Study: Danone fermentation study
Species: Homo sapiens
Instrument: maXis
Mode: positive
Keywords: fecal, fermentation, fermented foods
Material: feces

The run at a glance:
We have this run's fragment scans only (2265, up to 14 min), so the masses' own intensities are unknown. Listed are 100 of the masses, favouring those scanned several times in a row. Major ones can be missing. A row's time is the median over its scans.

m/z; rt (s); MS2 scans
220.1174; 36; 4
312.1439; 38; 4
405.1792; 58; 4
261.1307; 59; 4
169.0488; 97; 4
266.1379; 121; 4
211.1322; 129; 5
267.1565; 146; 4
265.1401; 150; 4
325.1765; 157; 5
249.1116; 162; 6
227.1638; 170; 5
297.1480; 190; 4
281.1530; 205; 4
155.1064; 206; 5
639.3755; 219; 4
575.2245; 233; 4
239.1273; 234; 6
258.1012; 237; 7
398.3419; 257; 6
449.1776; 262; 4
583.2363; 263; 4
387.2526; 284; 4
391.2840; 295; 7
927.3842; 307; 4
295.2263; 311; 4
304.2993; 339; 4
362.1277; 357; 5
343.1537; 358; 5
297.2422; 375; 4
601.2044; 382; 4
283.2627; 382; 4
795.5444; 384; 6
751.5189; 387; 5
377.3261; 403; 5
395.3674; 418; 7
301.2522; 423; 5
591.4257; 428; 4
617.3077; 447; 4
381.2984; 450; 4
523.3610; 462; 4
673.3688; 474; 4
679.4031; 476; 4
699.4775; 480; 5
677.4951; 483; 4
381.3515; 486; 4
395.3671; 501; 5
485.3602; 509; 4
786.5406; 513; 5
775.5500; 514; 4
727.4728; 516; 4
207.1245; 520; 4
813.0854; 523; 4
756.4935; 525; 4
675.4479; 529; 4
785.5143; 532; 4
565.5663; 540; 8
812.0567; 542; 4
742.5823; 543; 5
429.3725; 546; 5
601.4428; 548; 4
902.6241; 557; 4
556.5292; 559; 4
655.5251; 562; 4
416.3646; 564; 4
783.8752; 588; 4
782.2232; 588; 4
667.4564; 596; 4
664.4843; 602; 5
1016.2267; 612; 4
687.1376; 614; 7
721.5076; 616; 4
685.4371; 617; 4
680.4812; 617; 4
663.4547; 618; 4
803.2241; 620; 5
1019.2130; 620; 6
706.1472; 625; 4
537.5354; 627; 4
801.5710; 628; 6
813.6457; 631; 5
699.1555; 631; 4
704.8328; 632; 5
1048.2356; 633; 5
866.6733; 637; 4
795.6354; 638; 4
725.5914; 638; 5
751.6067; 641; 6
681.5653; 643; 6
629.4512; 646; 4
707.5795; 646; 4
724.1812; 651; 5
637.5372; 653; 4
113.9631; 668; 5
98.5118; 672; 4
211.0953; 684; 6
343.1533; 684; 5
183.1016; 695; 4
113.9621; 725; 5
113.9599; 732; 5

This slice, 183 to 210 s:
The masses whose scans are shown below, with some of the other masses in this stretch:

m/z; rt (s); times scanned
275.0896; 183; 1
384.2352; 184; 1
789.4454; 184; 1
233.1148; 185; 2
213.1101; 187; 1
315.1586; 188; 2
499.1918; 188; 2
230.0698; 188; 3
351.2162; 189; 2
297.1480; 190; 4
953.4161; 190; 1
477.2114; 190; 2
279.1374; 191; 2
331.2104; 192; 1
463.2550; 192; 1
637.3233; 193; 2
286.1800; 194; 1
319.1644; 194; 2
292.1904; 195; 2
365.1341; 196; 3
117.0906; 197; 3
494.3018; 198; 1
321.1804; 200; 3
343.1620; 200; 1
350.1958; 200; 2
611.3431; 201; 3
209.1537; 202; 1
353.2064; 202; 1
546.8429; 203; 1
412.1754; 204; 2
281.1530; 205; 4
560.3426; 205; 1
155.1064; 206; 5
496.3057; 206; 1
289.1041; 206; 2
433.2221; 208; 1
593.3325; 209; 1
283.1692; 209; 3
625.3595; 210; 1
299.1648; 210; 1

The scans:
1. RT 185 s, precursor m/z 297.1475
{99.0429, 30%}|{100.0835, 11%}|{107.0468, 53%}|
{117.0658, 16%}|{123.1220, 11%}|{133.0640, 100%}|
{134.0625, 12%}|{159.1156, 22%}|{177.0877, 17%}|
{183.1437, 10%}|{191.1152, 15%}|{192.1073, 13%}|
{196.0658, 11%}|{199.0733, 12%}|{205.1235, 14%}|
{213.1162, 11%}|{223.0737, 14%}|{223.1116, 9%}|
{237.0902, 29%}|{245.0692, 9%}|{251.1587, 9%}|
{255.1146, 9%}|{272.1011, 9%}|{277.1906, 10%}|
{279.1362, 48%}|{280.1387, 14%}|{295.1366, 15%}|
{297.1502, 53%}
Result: The ion is C19H21O3+.
Annotated peaks:
  m/z 99.0429 C5H7O2+
  m/z 133.0640 C9H9O+
  m/z 159.1156 C12H15+
  m/z 223.0737 C15H11O2+ (C4H10O lost)
  m/z 223.1116 C16H15O+ (C3H6O2 lost)
  m/z 237.0902 C16H13O2+ (C3H8O lost)
  m/z 279.1362 C19H19O2+ (H2O lost)
  m/z 297.1502 C19H21O3+ (precursor)

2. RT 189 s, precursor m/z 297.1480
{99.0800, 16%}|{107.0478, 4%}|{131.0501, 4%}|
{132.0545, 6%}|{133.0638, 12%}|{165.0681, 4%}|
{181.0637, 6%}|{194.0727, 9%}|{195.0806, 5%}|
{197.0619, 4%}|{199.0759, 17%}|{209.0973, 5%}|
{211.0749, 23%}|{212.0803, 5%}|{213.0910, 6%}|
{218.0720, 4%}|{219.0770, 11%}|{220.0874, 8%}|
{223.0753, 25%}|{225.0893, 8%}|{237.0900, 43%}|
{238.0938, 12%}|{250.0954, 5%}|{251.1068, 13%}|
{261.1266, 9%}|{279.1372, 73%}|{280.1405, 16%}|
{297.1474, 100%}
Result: The ion is C19H21O3+.
Annotated peaks:
  m/z 99.0800 C6H11O+
  m/z 133.0638 C9H9O+
  m/z 181.0637 C13H9O+
  m/z 194.0727 C14H10O+•
  m/z 195.0806 C14H11O+
  m/z 199.0759 C13H11O2+ (C6H10O lost)
  m/z 211.0749 C14H11O2+ (C5H10O lost)
  m/z 213.0910 C14H13O2+ (C5H8O lost)
  m/z 220.0874 C16H12O+•
  m/z 223.0753 C15H11O2+ (C4H10O lost)
  m/z 225.0893 C15H13O2+ (C4H8O lost)
  m/z 237.0900 C16H13O2+ (C3H8O lost)
  m/z 251.1068 C17H15O2+ (C2H6O lost)
  m/z 261.1266 C19H17O+ (2 H2O lost)
  m/z 279.1372 C19H19O2+ (H2O lost)
  m/z 297.1474 C19H21O3+ (precursor)

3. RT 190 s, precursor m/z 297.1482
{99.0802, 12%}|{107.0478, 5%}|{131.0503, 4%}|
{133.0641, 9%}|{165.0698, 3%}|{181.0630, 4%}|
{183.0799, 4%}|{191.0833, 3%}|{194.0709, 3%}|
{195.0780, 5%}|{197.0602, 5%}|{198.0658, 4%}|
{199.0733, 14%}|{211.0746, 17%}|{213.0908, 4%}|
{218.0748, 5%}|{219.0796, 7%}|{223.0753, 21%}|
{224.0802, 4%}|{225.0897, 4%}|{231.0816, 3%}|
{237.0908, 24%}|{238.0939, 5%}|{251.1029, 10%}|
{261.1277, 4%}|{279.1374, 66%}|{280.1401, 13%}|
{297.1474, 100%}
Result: The ion is C19H21O3+.
Annotated peaks:
  m/z 99.0802 C6H11O+
  m/z 133.0641 C9H9O+
  m/z 165.0698 C13H9+
  m/z 183.0799 C13H11O+
  m/z 197.0602 C13H9O2+
  m/z 211.0746 C14H11O2+ (C5H10O lost)
  m/z 213.0908 C14H13O2+ (C5H8O lost)
  m/z 219.0796 C16H11O+
  m/z 223.0753 C15H11O2+ (C4H10O lost)
  m/z 225.0897 C15H13O2+ (C4H8O lost)
  m/z 237.0908 C16H13O2+ (C3H8O lost)
  m/z 261.1277 C19H17O+ (2 H2O lost)
  m/z 279.1374 C19H19O2+ (H2O lost)
  m/z 297.1474 C19H21O3+ (precursor)

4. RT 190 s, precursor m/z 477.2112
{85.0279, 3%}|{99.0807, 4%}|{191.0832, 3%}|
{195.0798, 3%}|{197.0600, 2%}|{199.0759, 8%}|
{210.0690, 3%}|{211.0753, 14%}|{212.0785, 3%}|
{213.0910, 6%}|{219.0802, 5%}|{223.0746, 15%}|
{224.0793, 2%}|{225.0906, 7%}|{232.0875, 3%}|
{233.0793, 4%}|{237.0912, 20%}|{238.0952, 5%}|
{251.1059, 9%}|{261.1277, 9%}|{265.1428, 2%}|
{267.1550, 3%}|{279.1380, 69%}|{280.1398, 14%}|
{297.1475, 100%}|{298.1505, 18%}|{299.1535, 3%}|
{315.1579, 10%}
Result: Likely formula C25H32O9 ([M+H]+, ion C25H33O9+).
Annotated peaks:
  m/z 199.0759 C13H11O2+
  m/z 211.0753 C14H11O2+
  m/z 213.0910 C14H13O2+
  m/z 219.0802 C16H11O+
  m/z 223.0746 C15H11O2+
  m/z 225.0906 C15H13O2+
  m/z 237.0912 C16H13O2+
  m/z 251.1059 C17H15O2+
  m/z 261.1277 C19H17O+
  m/z 279.1380 C19H19O2+
  m/z 297.1475 C19H21O3+
  m/z 315.1579 C19H23O4+

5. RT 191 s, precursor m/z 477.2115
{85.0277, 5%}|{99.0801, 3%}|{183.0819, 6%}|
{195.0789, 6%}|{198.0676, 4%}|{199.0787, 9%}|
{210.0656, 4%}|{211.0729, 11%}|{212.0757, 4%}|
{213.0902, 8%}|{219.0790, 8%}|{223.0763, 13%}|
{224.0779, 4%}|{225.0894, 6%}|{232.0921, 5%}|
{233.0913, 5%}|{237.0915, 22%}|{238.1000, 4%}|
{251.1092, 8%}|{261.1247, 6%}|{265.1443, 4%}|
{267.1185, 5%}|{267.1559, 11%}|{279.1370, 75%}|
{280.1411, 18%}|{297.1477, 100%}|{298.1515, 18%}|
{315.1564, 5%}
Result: Likely formula C25H32O9 ([M+H]+, ion C25H33O9+).
Annotated peaks:
  m/z 85.0277 C4H5O2+
  m/z 195.0789 C14H11O+
  m/z 213.0902 C14H13O2+
  m/z 219.0790 C16H11O+
  m/z 223.0763 C15H11O2+
  m/z 225.0894 C15H13O2+
  m/z 237.0915 C16H13O2+
  m/z 279.1370 C19H19O2+
  m/z 297.1477 C19H21O3+
  m/z 315.1564 C19H23O4+

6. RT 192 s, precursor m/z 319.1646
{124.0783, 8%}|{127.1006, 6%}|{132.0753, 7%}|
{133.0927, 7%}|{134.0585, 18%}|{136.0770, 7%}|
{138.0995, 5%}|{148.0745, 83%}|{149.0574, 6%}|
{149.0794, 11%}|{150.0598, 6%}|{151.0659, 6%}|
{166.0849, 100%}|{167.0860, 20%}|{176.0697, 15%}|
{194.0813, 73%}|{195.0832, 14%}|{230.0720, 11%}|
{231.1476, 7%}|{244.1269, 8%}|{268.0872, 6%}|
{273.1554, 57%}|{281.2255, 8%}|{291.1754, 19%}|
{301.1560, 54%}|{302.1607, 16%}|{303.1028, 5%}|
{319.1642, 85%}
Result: Likely formula C17H22N2O4 ([M+H]+, ion C17H23N2O4+).
Annotated peaks:
  m/z 148.0745 C9H10NO+
  m/z 166.0849 C9H12NO2+
  m/z 176.0697 C10H10NO2+
  m/z 194.0813 C10H12NO3+
  m/z 231.1476 C14H19N2O+ (C3H4O3 lost)
  m/z 301.1560 C17H21N2O3+ (H2O lost)
  m/z 319.1642 C17H23N2O4+ (precursor)

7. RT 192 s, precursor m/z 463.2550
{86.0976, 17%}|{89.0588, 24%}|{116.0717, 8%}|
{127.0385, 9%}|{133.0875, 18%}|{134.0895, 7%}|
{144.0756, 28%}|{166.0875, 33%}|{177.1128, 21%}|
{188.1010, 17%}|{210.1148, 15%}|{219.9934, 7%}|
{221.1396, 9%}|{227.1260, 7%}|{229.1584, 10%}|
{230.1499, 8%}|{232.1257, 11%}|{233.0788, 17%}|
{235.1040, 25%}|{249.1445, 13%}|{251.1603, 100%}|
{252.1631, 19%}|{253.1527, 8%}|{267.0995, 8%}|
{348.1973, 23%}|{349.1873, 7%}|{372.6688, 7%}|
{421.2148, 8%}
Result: Likely formula C23H34N4O6 ([M+H]+, ion C23H35N4O6+). Likely class: Polypeptides. This scan alone may not settle the call.
Annotated peaks:
  m/z 127.0385 C6H7O3+
  m/z 144.0756 C5H10N3O2+
  m/z 210.1148 C14H14N2+•
  m/z 229.1584 C16H21O+
  m/z 230.1499 C10H20N3O3+
  m/z 232.1257 C18H16+•
  m/z 235.1040 C7H15N4O5+
  m/z 249.1445 C10H21N2O5+
  m/z 251.1603 C10H23N2O5+
  m/z 253.1527 C13H21N2O3+
  m/z 349.1873 C17H25N4O4+
Chance of each structure for C23H34N4O6 [M+H]+:
  CCC(C)C(NC(=O)C(Cc1ccccc1)NC(=O)C(N)CO)C(=O)N1CCCC1C(=O)O (in silico), p=0.06
  CC(C)CC(NC(=O)C(Cc1ccccc1)NC(=O)C(N)CO)C(=O)N1CCCC1C(=O)O (in silico), p=0.05
  not listed, p=0.89

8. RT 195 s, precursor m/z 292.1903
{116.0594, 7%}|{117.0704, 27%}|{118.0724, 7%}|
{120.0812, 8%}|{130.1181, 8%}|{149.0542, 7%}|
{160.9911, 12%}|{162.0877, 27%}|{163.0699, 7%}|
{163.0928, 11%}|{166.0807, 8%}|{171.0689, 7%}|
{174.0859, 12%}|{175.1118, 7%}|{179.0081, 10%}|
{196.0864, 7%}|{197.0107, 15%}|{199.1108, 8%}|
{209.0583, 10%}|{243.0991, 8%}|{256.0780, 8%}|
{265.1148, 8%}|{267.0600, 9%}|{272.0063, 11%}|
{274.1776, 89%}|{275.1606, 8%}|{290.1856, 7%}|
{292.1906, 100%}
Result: The ion is C17H26NO3+.

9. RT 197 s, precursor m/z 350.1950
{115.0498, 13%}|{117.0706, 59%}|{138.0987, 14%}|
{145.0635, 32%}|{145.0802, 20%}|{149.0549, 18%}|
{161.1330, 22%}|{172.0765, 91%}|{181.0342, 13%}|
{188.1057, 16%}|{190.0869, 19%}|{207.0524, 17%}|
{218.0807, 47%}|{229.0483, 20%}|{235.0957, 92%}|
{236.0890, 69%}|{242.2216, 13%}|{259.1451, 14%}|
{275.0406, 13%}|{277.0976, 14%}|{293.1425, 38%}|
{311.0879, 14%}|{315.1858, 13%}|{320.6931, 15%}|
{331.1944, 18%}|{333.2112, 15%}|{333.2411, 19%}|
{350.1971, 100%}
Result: Small ions: 161.1330 C12H17+, 117.0706 C9H9+, 115.0498 C4H7N2O2+.

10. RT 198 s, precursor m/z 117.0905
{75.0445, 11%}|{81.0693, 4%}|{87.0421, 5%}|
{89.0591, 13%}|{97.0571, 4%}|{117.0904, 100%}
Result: Likely formula C6H12O2 ([M+H]+, ion C6H13O2+). Likely class: Fatty Acyls.
Annotated peaks:
  m/z 75.0445 C3H7O2+ (C3H6 lost)
  m/z 81.0693 C6H9+ (2 H2O lost)
  m/z 89.0591 C4H9O2+ (C2H4 lost)
  m/z 117.0904 C6H13O2+ (precursor)
Chance of each structure for C6H12O2 [M+H]+:
  hexanoate, CCCCCC(=O)O, p=0.37
  4-Methylvaleric acid, CC(C)CCC(=O)O, p=0.07
  2-Methylvaleric Acid, CCCC(C)C(=O)O, p=0.04
  2,2-dimethylbutyric acid, CCC(C)(C)C(=O)O, p=0.03
  2-ethylbutyric acid, CCC(CC)C(=O)O, p=0.03
  not listed, p=0.46

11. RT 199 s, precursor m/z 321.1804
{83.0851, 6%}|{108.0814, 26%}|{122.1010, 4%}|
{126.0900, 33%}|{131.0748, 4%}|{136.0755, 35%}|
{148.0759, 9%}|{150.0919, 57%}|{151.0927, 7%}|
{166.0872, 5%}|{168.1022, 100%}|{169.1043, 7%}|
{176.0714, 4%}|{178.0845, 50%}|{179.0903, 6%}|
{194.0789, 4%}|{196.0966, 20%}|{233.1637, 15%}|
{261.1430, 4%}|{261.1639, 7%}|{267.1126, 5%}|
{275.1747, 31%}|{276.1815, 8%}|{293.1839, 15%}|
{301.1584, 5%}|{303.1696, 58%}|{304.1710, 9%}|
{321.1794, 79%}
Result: Likely formula C17H24N2O4 ([M+H]+, ion C17H25N2O4+).
Annotated peaks:
  m/z 83.0851 C6H11+
  m/z 108.0814 C7H10N+
  m/z 126.0900 C7H12NO+
  m/z 136.0755 C8H10NO+
  m/z 148.0759 C9H10NO+
  m/z 150.0919 C9H12NO+
  m/z 168.1022 C9H14NO2+
  m/z 196.0966 C10H14NO3+
  m/z 233.1637 C14H21N2O+ (C3H4O3 lost)
  m/z 275.1747 C16H23N2O2+ (CH2O2 lost)
  m/z 293.1839 C16H25N2O3+ (CO lost)
  m/z 303.1696 C17H23N2O3+ (H2O lost)
  m/z 321.1794 C17H25N2O4+ (precursor)

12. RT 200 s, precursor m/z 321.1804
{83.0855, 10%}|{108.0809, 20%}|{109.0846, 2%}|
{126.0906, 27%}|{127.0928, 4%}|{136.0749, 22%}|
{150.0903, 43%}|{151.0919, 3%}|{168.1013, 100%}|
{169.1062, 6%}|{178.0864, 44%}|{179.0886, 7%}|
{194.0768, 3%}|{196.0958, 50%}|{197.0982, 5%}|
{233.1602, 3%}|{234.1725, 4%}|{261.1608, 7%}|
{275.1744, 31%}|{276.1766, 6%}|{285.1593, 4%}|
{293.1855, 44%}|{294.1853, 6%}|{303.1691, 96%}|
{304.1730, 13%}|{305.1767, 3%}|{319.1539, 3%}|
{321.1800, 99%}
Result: Likely formula C17H24N2O4 ([M+H]+, ion C17H25N2O4+).
Annotated peaks:
  m/z 83.0855 C6H11+
  m/z 108.0809 C7H10N+
  m/z 126.0906 C7H12NO+
  m/z 136.0749 C8H10NO+
  m/z 150.0903 C9H12NO+
  m/z 168.1013 C9H14NO2+
  m/z 178.0864 C10H12NO2+
  m/z 196.0958 C10H14NO3+
  m/z 261.1608 C15H21N2O2+ (C2H4O2 lost)
  m/z 275.1744 C16H23N2O2+ (CH2O2 lost)
  m/z 285.1593 C17H21N2O2+ (2 H2O lost)
  m/z 293.1855 C16H25N2O3+ (CO lost)
  m/z 303.1691 C17H23N2O3+ (H2O lost)
  m/z 321.1800 C17H25N2O4+ (precursor)

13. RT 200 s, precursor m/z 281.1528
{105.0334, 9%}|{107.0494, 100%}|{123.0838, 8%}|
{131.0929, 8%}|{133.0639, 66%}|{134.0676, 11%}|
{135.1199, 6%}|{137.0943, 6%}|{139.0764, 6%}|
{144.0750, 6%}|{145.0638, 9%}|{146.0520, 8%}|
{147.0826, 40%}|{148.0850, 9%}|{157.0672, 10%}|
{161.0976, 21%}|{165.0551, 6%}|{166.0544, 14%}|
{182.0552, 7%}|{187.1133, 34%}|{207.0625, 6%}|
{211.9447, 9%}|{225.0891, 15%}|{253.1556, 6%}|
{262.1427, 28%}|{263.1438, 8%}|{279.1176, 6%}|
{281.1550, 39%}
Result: The ion is C19H21O2+.
Annotated peaks:
  m/z 105.0334 C7H5O+
  m/z 107.0494 C7H7O+
  m/z 133.0639 C9H9O+
  m/z 145.0638 C10H9O+
  m/z 225.0891 C15H13O2+ (C4H8 lost)
  m/z 281.1550 C19H21O2+ (precursor)

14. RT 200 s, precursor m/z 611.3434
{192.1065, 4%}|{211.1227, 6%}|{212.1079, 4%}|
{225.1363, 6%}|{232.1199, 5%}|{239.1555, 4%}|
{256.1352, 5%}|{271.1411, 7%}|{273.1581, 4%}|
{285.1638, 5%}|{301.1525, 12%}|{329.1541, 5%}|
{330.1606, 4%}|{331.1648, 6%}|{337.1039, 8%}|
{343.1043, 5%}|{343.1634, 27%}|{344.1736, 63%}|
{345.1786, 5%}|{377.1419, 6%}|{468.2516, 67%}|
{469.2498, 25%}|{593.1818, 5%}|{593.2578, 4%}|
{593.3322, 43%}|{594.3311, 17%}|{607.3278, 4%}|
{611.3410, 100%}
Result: Likely formula C33H46N4O7 ([M+H]+, ion C33H47N4O7+). Likely class: Tetrapyrroles and derivatives.
Annotated peaks:
  m/z 211.1227 C14H15N2+
  m/z 212.1079 C14H14NO+
  m/z 273.1581 C16H21N2O2+
  m/z 301.1525 C17H21N2O3+
  m/z 329.1541 C23H21O2+
  m/z 330.1606 C21H20N3O+
  m/z 331.1648 C18H23N2O4+
  m/z 337.1039 C15H17N2O7+
  m/z 343.1634 C19H23N2O4+
  m/z 344.1736 C22H22N3O+
  m/z 468.2516 C31H34NO3+
  m/z 469.2498 C30H33N2O3+
  m/z 593.3322 C33H45N4O6+ (H2O lost)
  m/z 611.3410 C33H47N4O7+ (precursor)

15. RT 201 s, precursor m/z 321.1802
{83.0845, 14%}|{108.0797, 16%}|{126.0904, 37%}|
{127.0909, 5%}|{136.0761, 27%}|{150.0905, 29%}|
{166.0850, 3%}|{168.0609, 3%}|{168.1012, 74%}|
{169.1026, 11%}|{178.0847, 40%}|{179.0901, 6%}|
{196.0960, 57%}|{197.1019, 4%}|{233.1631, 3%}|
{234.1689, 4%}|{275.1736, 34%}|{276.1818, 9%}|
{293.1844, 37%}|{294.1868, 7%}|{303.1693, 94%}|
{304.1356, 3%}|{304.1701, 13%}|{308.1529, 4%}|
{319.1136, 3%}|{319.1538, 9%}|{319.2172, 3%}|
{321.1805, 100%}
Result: Likely formula C17H24N2O4 ([M+H]+, ion C17H25N2O4+).
Annotated peaks:
  m/z 83.0845 C6H11+
  m/z 108.0797 C7H10N+
  m/z 126.0904 C7H12NO+
  m/z 136.0761 C8H10NO+
  m/z 150.0905 C9H12NO+
  m/z 168.1012 C9H14NO2+
  m/z 178.0847 C10H12NO2+
  m/z 196.0960 C10H14NO3+
  m/z 275.1736 C16H23N2O2+ (CH2O2 lost)
  m/z 276.1818 C16H24N2O2+•
  m/z 293.1844 C16H25N2O3+ (CO lost)
  m/z 303.1693 C17H23N2O3+ (H2O lost)
  m/z 321.1805 C17H25N2O4+ (precursor)

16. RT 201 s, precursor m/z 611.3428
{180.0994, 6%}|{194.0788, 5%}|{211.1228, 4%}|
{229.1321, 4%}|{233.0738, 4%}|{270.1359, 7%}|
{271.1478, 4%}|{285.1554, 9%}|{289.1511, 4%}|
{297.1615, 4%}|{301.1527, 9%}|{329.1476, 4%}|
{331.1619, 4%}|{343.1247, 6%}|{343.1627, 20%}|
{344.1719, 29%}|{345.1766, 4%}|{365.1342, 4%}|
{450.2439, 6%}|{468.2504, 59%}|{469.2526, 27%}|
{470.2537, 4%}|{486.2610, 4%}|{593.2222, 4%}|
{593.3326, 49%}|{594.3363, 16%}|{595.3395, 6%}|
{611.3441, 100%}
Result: Likely formula C33H46N4O7 ([M+H]+, ion C33H47N4O7+). Likely class: Tetrapyrroles and derivatives.
Annotated peaks:
  m/z 211.1228 C14H15N2+
  m/z 229.1321 C14H17N2O+
  m/z 270.1359 C16H18N2O2+•
  m/z 285.1554 C12H21N4O4+
  m/z 289.1511 C11H21N4O5+
  m/z 297.1615 C23H21+
  m/z 301.1527 C17H21N2O3+
  m/z 329.1476 C18H21N2O4+
  m/z 343.1247 C13H19N4O7+
  m/z 365.1342 C17H21N2O7+
  m/z 450.2439 C31H32NO2+
  m/z 593.3326 C33H45N4O6+ (H2O lost)
  m/z 611.3441 C33H47N4O7+ (precursor)
Chance of each structure for C33H46N4O7 [M+H]+:
  CCC1C(C=C2NC(Cc3[nH]c(CC4NC(=O)C(C(C)O)=C4C)c(C)c3CCC(=O)O)=C(CCC(=O)O)C2C)NC(=O)C1C, p=0.06
  CC=C1C(O)NC(Cc2[nH]c(C=c3[nH]c(=C(O)C4NC(=O)C(C)C4CC)c(C)c3CCC(=O)O)c(CCC(=O)O)c2C)C1C, p=0.06
  not listed, p=0.88

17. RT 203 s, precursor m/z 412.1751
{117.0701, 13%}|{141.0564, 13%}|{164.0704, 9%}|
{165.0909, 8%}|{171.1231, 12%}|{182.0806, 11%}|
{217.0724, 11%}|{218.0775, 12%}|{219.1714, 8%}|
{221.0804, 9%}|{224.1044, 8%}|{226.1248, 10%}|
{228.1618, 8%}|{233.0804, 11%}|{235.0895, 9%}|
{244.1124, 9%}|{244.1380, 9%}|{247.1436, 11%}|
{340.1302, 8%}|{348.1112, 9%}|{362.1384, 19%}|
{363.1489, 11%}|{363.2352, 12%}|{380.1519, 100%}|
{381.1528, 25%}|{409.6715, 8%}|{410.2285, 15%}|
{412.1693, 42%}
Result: Small ions: 171.1231 C7H15N4O+, 117.0701 C9H9+.

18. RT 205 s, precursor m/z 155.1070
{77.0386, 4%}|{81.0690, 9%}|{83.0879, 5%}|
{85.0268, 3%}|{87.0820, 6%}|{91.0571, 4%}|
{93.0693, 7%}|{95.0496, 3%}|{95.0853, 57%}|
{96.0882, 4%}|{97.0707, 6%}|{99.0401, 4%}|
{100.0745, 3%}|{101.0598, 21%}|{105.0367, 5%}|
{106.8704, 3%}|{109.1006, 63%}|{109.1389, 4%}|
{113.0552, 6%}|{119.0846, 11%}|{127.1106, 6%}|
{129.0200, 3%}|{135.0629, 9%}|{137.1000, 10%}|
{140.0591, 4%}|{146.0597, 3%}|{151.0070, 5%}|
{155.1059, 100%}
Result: Likely formula C9H14O2 ([M+H]+, ion C9H15O2+). Likely class: Lactones.
Annotated peaks:
  m/z 77.0386 C6H5+
  m/z 81.0690 C6H9+ (C3H6O2 lost)
  m/z 93.0693 C7H9+ (C2H6O2 lost)
  m/z 95.0496 C6H7O+ (C3H8O lost)
  m/z 95.0853 C7H11+ (C2H4O2 lost)
  m/z 101.0598 C5H9O2+ (C4H6 lost)
  m/z 109.1006 C8H13+ (CH2O2 lost)
  m/z 119.0846 C9H11+ (2 H2O lost)
  m/z 127.1106 C8H15O+ (CO lost)
  m/z 155.1059 C9H15O2+ (precursor)

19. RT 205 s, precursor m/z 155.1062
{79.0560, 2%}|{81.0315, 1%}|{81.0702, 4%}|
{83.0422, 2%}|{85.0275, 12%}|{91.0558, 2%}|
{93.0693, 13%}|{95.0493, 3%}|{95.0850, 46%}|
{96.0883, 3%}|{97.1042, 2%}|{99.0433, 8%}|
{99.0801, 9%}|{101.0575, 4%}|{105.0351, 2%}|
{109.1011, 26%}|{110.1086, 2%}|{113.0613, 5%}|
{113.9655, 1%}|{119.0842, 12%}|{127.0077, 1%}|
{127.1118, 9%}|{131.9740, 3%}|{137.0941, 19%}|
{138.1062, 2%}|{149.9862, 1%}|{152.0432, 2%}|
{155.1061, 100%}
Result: Likely formula C9H14O2 ([M+H]+, ion C9H15O2+).
Annotated peaks:
  m/z 81.0702 C6H9+ (C3H6O2 lost)
  m/z 85.0275 C4H5O2+ (C5H10 lost)
  m/z 93.0693 C7H9+ (C2H6O2 lost)
  m/z 95.0493 C6H7O+ (C3H8O lost)
  m/z 95.0850 C7H11+ (C2H4O2 lost)
  m/z 99.0433 C5H7O2+ (C4H8 lost)
  m/z 99.0801 C6H11O+ (C3H4O lost)
  m/z 109.1011 C8H13+ (CH2O2 lost)
  m/z 127.1118 C8H15O+ (CO lost)
  m/z 155.1061 C9H15O2+ (precursor)
Chance of each structure for C9H14O2 [M+H]+:
  5-pent-1-enyloxolan-2-one, CCCC=CC1CCC(=O)O1, p=0.14
  5-(3-methylbut-1-enyl)oxolan-2-one, CC(C)C=CC1CCC(=O)O1, p=0.04
  not listed, p=0.82

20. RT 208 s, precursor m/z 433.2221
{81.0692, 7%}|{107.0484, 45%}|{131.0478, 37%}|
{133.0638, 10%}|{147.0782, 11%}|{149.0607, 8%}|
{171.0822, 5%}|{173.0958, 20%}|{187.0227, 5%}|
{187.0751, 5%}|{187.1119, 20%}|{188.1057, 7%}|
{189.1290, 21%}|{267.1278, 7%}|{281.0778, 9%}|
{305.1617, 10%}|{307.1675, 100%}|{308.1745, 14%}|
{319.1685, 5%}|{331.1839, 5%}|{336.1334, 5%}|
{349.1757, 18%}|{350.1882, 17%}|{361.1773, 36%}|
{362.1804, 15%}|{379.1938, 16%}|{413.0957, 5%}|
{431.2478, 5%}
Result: Likely formula C24H32O7 ([M+H]+, ion C24H33O7+).
Annotated peaks:
  m/z 81.0692 C6H9+
  m/z 107.0484 C7H7O+
  m/z 131.0478 C9H7O+
  m/z 133.0638 C9H9O+
  m/z 173.0958 C12H13O+
  m/z 187.0227 C7H7O6+
  m/z 187.0751 C12H11O2+
  m/z 187.1119 C13H15O+
  m/z 307.1675 C21H23O2+
  m/z 308.1745 C21H24O2+•
  m/z 319.1685 C22H23O2+
  m/z 350.1882 C23H26O3+•
  m/z 361.1773 C24H25O3+

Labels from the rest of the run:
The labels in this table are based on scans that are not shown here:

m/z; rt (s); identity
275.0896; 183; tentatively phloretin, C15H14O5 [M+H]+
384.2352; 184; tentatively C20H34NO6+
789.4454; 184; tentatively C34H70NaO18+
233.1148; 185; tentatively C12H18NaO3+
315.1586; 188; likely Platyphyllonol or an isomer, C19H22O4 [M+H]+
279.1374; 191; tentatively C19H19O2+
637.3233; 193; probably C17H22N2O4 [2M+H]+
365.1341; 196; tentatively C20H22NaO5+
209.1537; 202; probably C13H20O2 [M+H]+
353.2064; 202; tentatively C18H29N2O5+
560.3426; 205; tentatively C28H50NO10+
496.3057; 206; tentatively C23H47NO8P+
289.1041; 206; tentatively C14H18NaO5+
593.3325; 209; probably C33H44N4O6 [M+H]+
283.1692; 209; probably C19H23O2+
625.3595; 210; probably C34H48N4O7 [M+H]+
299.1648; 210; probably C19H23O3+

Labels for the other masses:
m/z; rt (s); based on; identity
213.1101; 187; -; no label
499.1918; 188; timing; probably [M+Na]+ of the molecule that gives 477.2114 (C25H32O9)
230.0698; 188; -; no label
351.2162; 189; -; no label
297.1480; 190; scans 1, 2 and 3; C19H21O3+
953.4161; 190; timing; probably [2M+H]+ of the molecule that gives 477.2114 (C25H32O9)
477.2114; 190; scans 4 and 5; probably C25H32O9 [M+H]+
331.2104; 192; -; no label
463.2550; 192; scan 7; probably C23H34N4O6 [M+H]+
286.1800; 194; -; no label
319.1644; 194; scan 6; probably C17H22N2O4 [M+H]+
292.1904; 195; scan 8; probably C17H26NO3+
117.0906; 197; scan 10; probably C6H12O2 [M+H]+
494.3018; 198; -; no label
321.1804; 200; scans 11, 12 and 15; probably C17H24N2O4 [M+H]+
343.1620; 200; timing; probably [M+Na]+ of the molecule that gives 321.1804 (C17H24N2O4)
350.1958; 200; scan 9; no label
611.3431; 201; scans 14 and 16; probably C33H46N4O7 [M+H]+
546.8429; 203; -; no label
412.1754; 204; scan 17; no label
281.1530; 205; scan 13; C19H21O2+
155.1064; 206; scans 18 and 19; probably C9H14O2 [M+H]+
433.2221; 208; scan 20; probably C24H32O7 [M+H]+

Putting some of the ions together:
- At 190 s, 3 masses probably come from one molecule, C25H32O9: 477.2114 [M+H]+, 499.1918 [M+Na]+ and 953.4161 [2M+H]+.
- At 200 s, 2 masses probably come from one molecule, C17H24N2O4: 321.1804 [M+H]+ and 343.1620 [M+Na]+.